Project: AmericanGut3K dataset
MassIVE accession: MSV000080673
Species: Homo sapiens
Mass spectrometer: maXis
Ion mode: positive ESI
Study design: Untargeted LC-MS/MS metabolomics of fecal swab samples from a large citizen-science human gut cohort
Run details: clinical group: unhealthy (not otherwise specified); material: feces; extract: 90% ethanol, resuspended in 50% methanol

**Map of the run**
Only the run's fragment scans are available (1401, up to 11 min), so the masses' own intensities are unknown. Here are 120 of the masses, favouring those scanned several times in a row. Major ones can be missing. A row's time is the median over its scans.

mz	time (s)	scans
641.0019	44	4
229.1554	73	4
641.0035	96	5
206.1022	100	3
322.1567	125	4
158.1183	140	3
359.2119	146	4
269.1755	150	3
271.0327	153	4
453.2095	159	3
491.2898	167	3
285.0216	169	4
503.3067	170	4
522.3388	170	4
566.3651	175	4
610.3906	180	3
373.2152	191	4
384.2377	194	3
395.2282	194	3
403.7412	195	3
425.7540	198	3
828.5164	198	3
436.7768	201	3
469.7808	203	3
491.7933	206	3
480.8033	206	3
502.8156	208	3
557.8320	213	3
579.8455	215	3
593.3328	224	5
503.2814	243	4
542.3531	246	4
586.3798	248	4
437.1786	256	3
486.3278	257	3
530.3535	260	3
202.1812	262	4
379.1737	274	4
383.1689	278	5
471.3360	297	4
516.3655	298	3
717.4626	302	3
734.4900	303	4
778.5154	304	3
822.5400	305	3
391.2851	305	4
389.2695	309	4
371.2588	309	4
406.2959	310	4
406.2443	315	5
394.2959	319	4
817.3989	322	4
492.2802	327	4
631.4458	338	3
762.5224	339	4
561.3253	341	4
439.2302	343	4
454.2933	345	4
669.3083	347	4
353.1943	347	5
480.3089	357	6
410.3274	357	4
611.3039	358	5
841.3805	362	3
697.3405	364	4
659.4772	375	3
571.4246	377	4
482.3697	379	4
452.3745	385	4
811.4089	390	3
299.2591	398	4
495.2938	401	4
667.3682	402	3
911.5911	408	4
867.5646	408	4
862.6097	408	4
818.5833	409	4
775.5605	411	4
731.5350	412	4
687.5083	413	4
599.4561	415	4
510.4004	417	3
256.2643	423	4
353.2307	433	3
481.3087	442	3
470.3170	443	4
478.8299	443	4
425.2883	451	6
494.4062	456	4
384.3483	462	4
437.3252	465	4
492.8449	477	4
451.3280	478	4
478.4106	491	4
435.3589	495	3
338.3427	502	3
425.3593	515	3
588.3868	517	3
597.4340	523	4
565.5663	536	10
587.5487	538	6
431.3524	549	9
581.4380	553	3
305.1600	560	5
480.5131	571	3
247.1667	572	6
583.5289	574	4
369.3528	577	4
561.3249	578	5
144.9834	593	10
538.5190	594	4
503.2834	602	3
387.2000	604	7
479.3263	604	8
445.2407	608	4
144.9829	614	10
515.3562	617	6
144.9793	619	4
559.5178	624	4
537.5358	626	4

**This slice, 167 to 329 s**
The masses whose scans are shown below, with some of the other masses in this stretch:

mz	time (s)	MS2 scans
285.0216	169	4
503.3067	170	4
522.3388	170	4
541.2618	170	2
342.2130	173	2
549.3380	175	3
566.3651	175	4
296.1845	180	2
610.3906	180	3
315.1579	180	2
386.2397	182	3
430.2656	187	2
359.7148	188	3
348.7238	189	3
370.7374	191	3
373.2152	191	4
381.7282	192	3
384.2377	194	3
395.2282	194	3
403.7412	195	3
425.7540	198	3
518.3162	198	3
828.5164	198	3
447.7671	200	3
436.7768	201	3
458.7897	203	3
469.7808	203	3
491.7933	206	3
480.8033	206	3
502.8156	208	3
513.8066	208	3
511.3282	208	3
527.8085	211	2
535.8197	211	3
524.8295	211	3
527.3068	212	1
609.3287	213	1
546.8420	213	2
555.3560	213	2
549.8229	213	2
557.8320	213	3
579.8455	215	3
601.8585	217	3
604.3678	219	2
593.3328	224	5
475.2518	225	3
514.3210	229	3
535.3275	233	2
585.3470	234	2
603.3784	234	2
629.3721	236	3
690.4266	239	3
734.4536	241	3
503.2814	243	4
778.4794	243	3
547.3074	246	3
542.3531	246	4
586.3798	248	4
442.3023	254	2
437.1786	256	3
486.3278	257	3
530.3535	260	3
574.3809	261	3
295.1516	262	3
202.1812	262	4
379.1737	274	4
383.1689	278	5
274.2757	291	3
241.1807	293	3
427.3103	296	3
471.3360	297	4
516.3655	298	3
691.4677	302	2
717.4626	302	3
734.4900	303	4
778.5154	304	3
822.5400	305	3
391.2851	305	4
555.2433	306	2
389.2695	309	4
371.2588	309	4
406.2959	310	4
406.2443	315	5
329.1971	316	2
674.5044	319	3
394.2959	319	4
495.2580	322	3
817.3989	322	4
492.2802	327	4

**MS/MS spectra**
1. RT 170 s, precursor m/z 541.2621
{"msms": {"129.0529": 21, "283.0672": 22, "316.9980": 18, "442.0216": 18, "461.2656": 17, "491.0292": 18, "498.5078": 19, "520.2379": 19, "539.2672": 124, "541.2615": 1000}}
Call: Tentative composition C22H46KO12+. A better scan would help confirm this.

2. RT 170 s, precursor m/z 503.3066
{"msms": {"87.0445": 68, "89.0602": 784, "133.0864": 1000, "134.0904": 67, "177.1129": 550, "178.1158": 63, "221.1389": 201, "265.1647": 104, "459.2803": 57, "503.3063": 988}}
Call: Neutral formula C22H46O12 ([M+H]+); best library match undecaethylene glycol, SMILES OCCOCCOCCOCCOCCOCCOCCOCCOCCOCCOCCO.
Peak formulas, by exact mass:
  m/z 87.0445 C4H7O2+
  m/z 89.0602 C4H9O2+
  m/z 177.1129 C8H17O4+
  m/z 221.1389 C10H21O5+
  m/z 265.1647 C12H25O6+
  m/z 459.2803 C20H43O11+
  m/z 503.3063 precursor

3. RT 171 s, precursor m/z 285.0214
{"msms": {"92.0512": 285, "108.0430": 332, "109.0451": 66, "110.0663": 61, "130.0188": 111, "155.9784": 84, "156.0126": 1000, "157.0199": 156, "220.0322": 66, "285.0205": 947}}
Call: Composition C10H10ClN4O2S+; not identified further. A better scan would help confirm this.

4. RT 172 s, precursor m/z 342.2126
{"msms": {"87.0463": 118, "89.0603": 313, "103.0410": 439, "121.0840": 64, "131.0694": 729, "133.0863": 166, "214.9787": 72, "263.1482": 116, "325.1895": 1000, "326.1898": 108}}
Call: Tentative composition C14H32NO8+. A better scan would help confirm this.
Peak formulas, by exact mass:
  m/z 89.0603 C4H9O2+
  m/z 131.0694 C6H11O3+
  m/z 263.1482 C12H23O6+

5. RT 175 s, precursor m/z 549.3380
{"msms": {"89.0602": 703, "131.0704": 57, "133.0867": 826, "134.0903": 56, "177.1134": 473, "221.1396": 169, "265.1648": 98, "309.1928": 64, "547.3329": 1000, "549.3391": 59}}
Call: Tentative composition C24H51O13+. What was isolated is the M+2 isotope of that ion.

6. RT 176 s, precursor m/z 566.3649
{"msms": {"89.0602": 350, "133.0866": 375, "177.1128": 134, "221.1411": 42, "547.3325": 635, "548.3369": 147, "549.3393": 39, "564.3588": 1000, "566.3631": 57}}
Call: Fragments with one fitting formula: 89.0602 C4H9O2+. No formula scored well. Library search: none.

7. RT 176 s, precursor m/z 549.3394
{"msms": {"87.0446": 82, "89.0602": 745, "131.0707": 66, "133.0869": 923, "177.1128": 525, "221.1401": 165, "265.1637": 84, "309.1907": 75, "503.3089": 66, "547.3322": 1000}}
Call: Fragments with one fitting formula: 131.0707 C6H11O3+, 89.0602 C4H9O2+, 87.0446 C4H7O2+. No formula scored well. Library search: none.

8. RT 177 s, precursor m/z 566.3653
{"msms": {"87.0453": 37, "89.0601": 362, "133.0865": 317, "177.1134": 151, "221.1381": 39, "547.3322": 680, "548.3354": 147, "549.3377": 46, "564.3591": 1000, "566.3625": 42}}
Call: Fragments with one fitting formula: 89.0601 C4H9O2+. No formula scored well. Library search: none.

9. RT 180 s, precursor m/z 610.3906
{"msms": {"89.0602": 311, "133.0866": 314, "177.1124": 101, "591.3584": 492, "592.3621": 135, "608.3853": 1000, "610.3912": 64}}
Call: Fragments with one fitting formula: 89.0602 C4H9O2+. No formula scored well. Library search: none.

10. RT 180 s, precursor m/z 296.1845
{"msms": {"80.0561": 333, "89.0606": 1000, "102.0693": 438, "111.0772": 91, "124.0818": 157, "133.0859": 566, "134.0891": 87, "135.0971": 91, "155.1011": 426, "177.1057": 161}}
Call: Tentative composition C16H26NO4+. A better scan would help confirm this.

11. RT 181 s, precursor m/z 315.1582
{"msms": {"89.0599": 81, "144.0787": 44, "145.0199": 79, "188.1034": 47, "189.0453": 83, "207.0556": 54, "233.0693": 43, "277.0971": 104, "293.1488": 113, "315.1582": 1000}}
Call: Tentative composition C19H23O4+. A better scan would help confirm this.

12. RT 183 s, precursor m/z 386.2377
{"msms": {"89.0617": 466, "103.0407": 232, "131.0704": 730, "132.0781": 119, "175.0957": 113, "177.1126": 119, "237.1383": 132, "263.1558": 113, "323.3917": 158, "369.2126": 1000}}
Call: Composition C16H36NO9+; not identified further. A better scan would help confirm this.
Peak formulas, by exact mass:
  m/z 131.0704 C6H11O3+
  m/z 175.0957 C8H15O4+
  m/z 177.1126 C8H17O4+
  m/z 369.2126 C16H33O9+

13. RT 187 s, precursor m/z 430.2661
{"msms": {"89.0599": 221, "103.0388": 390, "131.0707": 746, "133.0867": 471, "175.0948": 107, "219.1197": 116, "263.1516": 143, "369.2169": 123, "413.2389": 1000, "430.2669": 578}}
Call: Precursor loses NH3 to 413.2389. Fragments with one fitting formula: 131.0707 C6H11O3+, 103.0388 C4H7O3+, 89.0599 C4H9O2+. No formula scored well. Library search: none.

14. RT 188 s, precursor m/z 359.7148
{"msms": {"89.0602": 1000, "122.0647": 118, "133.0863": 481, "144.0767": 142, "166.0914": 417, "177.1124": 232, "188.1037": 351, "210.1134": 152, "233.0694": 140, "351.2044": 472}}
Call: Fragments with one fitting formula: 89.0602 C4H9O2+. No formula scored well. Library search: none.

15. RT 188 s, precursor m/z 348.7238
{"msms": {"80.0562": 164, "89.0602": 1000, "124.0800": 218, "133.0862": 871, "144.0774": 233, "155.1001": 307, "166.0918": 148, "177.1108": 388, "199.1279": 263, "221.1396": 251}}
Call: Fragments with one fitting formula: 89.0602 C4H9O2+. No formula scored well. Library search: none.

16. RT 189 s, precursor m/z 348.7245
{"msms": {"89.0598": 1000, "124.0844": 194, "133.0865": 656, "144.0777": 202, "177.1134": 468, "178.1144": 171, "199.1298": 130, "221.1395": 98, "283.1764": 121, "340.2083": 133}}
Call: Fragments with one fitting formula: 89.0598 C4H9O2+. No formula scored well. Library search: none.

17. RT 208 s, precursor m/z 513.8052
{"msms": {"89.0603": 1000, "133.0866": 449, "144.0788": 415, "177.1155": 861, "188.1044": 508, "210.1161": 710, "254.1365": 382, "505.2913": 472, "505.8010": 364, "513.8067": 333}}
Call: Fragments with one fitting formula: 89.0603 C4H9O2+. No formula scored well. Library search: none.

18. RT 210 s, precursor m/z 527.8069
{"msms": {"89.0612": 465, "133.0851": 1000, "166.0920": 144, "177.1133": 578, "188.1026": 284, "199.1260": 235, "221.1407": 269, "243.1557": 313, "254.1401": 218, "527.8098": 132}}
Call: No formula scored well. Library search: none.

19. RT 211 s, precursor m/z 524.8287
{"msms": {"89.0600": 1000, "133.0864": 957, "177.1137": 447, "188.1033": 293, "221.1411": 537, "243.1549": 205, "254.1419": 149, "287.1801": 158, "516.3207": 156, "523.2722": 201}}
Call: Fragments with one fitting formula: 89.0600 C4H9O2+. No formula scored well. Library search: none.

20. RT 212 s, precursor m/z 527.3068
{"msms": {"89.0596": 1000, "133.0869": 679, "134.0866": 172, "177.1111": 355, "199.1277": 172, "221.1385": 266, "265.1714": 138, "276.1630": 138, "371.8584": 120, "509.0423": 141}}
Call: Tentative composition C24H47O12+. Another ion of the same compound would help confirm this.

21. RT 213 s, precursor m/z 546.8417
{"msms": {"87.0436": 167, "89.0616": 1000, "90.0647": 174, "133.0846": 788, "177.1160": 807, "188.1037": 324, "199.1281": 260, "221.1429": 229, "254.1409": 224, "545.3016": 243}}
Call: Fragments with one fitting formula: 87.0436 C4H7O2+. No formula scored well. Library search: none.

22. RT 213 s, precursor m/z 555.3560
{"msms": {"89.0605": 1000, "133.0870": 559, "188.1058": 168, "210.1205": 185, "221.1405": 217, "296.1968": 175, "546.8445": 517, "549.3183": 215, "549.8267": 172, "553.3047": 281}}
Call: Tentative composition C30H51O9+. A better scan would help confirm this.

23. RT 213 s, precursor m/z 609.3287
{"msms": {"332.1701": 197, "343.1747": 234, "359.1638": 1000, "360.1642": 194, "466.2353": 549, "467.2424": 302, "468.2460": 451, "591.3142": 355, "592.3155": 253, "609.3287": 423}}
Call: C33H45N4O7+; most likely C33H44N4O7 as [M+H]+. No structure assigned. Likely class: Tetrapyrroles and derivatives. A better scan would help confirm this.
Peak formulas, by exact mass:
  m/z 332.1701 C15H26NO7+
  m/z 359.1638 C24H23O3+
  m/z 467.2424 C28H35O6+
  m/z 468.2460 C26H34N3O5+
  m/z 591.3142 C33H43N4O6+
  m/z 609.3287 precursor

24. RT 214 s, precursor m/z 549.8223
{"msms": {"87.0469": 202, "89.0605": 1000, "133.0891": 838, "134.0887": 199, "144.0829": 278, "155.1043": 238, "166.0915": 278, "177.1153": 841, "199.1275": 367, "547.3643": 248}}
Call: Fragments with one fitting formula: 89.0605 C4H9O2+. No formula scored well. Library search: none.

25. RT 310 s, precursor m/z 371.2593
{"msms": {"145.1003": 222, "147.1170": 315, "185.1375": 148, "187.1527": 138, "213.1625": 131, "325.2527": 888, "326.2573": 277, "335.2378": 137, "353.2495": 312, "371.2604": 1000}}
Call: Precursor loses H2O to 353.2495, 2 H2O to 335.2378, CH2O2 to 325.2527. Fragments with one fitting formula: 147.1170 C11H15+, 145.1003 C11H13+. No formula scored well. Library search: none.

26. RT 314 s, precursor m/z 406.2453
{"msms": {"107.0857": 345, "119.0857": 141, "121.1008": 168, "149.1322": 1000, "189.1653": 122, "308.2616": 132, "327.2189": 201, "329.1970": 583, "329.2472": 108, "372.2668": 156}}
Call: Tentative composition C19H36NO8+. A better scan would help confirm this.
Peak formulas, by exact mass:
  m/z 107.0857 C8H11+
  m/z 119.0857 C9H11+
  m/z 121.1008 C9H13+
  m/z 149.1322 C11H17+
  m/z 329.1970 C17H29O6+

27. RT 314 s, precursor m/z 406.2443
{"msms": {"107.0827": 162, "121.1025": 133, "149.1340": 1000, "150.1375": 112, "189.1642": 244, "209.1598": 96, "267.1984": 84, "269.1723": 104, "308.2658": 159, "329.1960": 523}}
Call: Tentative composition C19H36NO8+. A better scan would help confirm this. Much of the strong signal is not assigned to this ion.

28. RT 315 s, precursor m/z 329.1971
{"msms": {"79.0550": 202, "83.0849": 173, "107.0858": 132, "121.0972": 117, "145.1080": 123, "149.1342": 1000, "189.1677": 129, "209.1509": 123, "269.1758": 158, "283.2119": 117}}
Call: Composition C17H29O6+; not identified further. A better scan would help confirm this. Much of the strong signal is not assigned to this ion.

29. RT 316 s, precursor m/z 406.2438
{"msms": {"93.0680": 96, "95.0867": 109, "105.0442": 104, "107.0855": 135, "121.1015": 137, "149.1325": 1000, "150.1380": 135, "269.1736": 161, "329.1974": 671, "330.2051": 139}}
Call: Tentative composition C19H36NO8+. A better scan would help confirm this.
Peak formulas, by exact mass:
  m/z 107.0855 C8H11+
  m/z 121.1015 C9H13+
  m/z 149.1325 C11H17+
  m/z 269.1736 C15H25O4+

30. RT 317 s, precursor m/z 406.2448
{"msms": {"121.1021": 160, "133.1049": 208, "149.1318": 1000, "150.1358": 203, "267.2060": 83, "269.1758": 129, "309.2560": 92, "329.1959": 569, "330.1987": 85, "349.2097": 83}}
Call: Tentative composition C19H36NO8+. A better scan would help confirm this.
Peak formulas, by exact mass:
  m/z 149.1318 C11H17+
  m/z 269.1758 C15H25O4+
  m/z 329.1959 C17H29O6+

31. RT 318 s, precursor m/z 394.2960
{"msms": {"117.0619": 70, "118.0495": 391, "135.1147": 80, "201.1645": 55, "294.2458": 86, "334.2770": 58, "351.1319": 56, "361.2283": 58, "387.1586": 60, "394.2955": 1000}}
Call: Tentative composition C23H40NO4+. A better scan would help confirm this.

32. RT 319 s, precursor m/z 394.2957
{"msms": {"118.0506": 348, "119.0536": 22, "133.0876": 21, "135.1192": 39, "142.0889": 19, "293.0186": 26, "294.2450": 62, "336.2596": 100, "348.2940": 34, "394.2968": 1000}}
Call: Tentative composition C23H40NO4+.
Peak formulas, by exact mass:
  m/z 118.0506 C4H8NO3+
  m/z 394.2968 precursor

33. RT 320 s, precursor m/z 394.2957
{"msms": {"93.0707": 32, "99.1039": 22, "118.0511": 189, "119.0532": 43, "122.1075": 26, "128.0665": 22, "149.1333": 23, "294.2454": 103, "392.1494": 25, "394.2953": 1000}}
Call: Tentative composition C23H40NO4+. A better scan would help confirm this.

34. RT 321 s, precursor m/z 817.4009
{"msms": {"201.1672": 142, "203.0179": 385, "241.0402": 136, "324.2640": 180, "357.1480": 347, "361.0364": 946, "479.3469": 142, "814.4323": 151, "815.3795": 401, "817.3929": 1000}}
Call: Tentative composition C41H62NaO15+. A better scan would help confirm this.
Peak formulas, by exact mass:
  m/z 203.0179 C7H7O7+
  m/z 357.1480 C24H21O3+
  m/z 361.0364 C11H14NaO12+
  m/z 479.3469 C30H48NaO3+
  m/z 817.3929 precursor
Possible structures for C41H62O15 [M+Na]+ (probability):
  Betavulgaroside IV, CC1(C)CCC2(C(=O)O)CCC3(C)C(=CCC4C5(C)CCC(OC6OC(C(=O)O)C(O)C(OC(OCC(=O)O)C(O)C(=O)O)C6O)C(C)(C)C5CCC43C)C2C1: 0.14
  something else: 0.86

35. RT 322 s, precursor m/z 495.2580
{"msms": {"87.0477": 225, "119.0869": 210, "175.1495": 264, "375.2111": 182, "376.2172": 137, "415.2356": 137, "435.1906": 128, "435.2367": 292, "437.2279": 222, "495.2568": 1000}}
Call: Tentative composition C24H40NaO9+. A better scan would help confirm this.

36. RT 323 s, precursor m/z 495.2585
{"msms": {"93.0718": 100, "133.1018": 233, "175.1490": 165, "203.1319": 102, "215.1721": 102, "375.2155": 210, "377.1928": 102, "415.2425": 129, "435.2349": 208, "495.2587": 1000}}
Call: Tentative composition C24H40NaO9+. A better scan would help confirm this.

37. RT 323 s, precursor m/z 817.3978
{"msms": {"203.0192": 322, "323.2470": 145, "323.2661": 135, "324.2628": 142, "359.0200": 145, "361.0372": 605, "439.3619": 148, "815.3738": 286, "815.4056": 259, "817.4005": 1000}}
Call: Tentative composition C41H62NaO15+.

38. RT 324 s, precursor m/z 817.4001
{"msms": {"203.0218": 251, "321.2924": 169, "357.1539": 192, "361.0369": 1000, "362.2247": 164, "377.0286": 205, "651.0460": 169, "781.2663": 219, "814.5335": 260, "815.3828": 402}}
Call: Tentative composition C41H62NaO15+. A better scan would help confirm this.

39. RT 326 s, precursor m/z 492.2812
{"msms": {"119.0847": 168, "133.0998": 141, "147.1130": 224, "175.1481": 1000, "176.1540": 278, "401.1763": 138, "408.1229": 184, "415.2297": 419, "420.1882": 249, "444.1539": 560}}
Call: Composition C23H42NO10+; not identified further. A better scan would help confirm this. Much of the strong signal is not assigned to this ion.

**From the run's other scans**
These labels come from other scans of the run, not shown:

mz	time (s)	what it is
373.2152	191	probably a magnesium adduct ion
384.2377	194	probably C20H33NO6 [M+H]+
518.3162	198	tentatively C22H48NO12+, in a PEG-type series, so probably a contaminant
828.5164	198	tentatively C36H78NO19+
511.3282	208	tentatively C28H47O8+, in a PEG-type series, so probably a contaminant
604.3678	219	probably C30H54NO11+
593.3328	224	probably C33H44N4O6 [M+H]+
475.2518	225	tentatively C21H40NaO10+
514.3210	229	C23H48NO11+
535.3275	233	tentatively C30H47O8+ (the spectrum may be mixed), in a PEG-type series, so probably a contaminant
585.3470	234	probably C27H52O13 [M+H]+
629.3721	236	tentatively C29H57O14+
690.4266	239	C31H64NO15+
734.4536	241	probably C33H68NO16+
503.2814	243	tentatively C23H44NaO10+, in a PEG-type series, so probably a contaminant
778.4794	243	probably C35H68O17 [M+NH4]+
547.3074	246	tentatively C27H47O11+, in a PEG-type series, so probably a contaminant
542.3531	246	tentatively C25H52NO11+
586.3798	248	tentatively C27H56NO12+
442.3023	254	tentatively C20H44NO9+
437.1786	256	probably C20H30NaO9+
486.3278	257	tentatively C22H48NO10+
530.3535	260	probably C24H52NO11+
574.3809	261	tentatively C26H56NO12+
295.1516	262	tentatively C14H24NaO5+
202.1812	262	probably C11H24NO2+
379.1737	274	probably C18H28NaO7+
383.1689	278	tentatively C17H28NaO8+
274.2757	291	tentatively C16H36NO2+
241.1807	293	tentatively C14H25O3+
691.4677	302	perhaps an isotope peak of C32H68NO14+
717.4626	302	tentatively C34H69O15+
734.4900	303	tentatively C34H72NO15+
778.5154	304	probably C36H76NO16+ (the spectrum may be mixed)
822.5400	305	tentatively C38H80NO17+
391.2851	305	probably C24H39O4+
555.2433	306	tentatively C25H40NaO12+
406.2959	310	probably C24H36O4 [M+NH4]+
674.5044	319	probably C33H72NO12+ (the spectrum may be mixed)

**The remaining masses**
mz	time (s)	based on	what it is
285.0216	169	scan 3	probably C10H10ClN4O2S+
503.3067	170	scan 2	putatively undecaethylene glycol, C22H46O12 [M+H]+, usually a lab contaminant
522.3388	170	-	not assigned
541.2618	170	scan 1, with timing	probably [M+K]+ of the molecule that gives 503.3067 (putatively undecaethylene glycol), usually a lab contaminant
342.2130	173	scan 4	tentatively C14H32NO8+, in a PEG-type series, so probably a contaminant
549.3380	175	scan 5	perhaps an isotope peak of C24H51O13+
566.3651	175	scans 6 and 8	not assigned
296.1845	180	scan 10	tentatively C16H26NO4+
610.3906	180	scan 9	not assigned
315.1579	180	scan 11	tentatively C19H23O4+
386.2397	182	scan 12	probably C16H36NO9+, in a PEG-type series, so probably a contaminant
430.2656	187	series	probably an ethoxylated polymer, in a series 44.026 Da apart in neutral mass
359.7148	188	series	probably an ethoxylated polymer, in a series 44.026 Da apart in neutral mass
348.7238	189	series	probably an ethoxylated polymer, in a series 44.026 Da apart in neutral mass
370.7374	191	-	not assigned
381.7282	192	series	probably an ethoxylated polymer, in a series 44.026 Da apart in neutral mass
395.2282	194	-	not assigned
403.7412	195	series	probably an ethoxylated polymer, in a series 44.026 Da apart in neutral mass
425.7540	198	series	probably an ethoxylated polymer, in a series 44.026 Da apart in neutral mass
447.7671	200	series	probably an ethoxylated polymer, in a series 44.026 Da apart in neutral mass
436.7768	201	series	probably an ethoxylated polymer, in a series 44.026 Da apart in neutral mass
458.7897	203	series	probably an ethoxylated polymer, in a series 44.026 Da apart in neutral mass
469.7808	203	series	probably an ethoxylated polymer, in a series 44.026 Da apart in neutral mass
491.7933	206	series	probably an ethoxylated polymer, in a series 44.026 Da apart in neutral mass
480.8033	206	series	probably an ethoxylated polymer, in a series 44.026 Da apart in neutral mass
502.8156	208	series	probably an ethoxylated polymer, in a series 44.026 Da apart in neutral mass
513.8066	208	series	probably an ethoxylated polymer, in a series 44.026 Da apart in neutral mass
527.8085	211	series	probably an ethoxylated polymer, in a series 44.026 Da apart in neutral mass
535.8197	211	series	probably an ethoxylated polymer, in a series 44.026 Da apart in neutral mass
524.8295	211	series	probably an ethoxylated polymer, in a series 44.026 Da apart in neutral mass
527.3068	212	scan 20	tentatively C24H47O12+
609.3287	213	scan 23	probably C33H44N4O7 [M+H]+
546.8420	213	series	probably an ethoxylated polymer, in a series 44.026 Da apart in neutral mass
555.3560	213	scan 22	tentatively C30H51O9+, in a PEG-type series, so probably a contaminant
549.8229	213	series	probably an ethoxylated polymer, in a series 44.026 Da apart in neutral mass
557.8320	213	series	probably an ethoxylated polymer, in a series 44.026 Da apart in neutral mass
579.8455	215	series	probably an ethoxylated polymer, in a series 44.026 Da apart in neutral mass
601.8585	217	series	probably an ethoxylated polymer, in a series 44.026 Da apart in neutral mass
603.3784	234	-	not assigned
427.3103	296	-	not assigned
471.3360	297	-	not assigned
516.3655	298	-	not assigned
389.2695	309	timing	probably [M+H]+ of the molecule that gives 406.2959 (C24H36O4)
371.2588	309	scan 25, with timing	probably [M+H-H2O]+ of the molecule that gives 406.2959 (C24H36O4)
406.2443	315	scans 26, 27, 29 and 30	tentatively C19H36NO8+
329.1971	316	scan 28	probably C17H29O6+ (the spectrum may be mixed)
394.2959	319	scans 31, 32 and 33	tentatively C23H40NO4+
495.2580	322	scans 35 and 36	tentatively C24H40NaO9+
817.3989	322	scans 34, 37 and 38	tentatively C41H62NaO15+
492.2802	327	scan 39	probably C23H42NO10+ (the spectrum may be mixed)

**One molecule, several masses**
- At 170 s, 2 masses probably come from one molecule, putatively undecaethylene glycol (C22H46O12), usually a lab contaminant: 503.3067 [M+H]+ and 541.2618 [M+K]+.
- At 310 s, 3 masses probably come from one molecule, C24H36O4: 406.2959 [M+NH4]+, 389.2695 [M+H]+ and 371.2588 [M+H-H2O]+.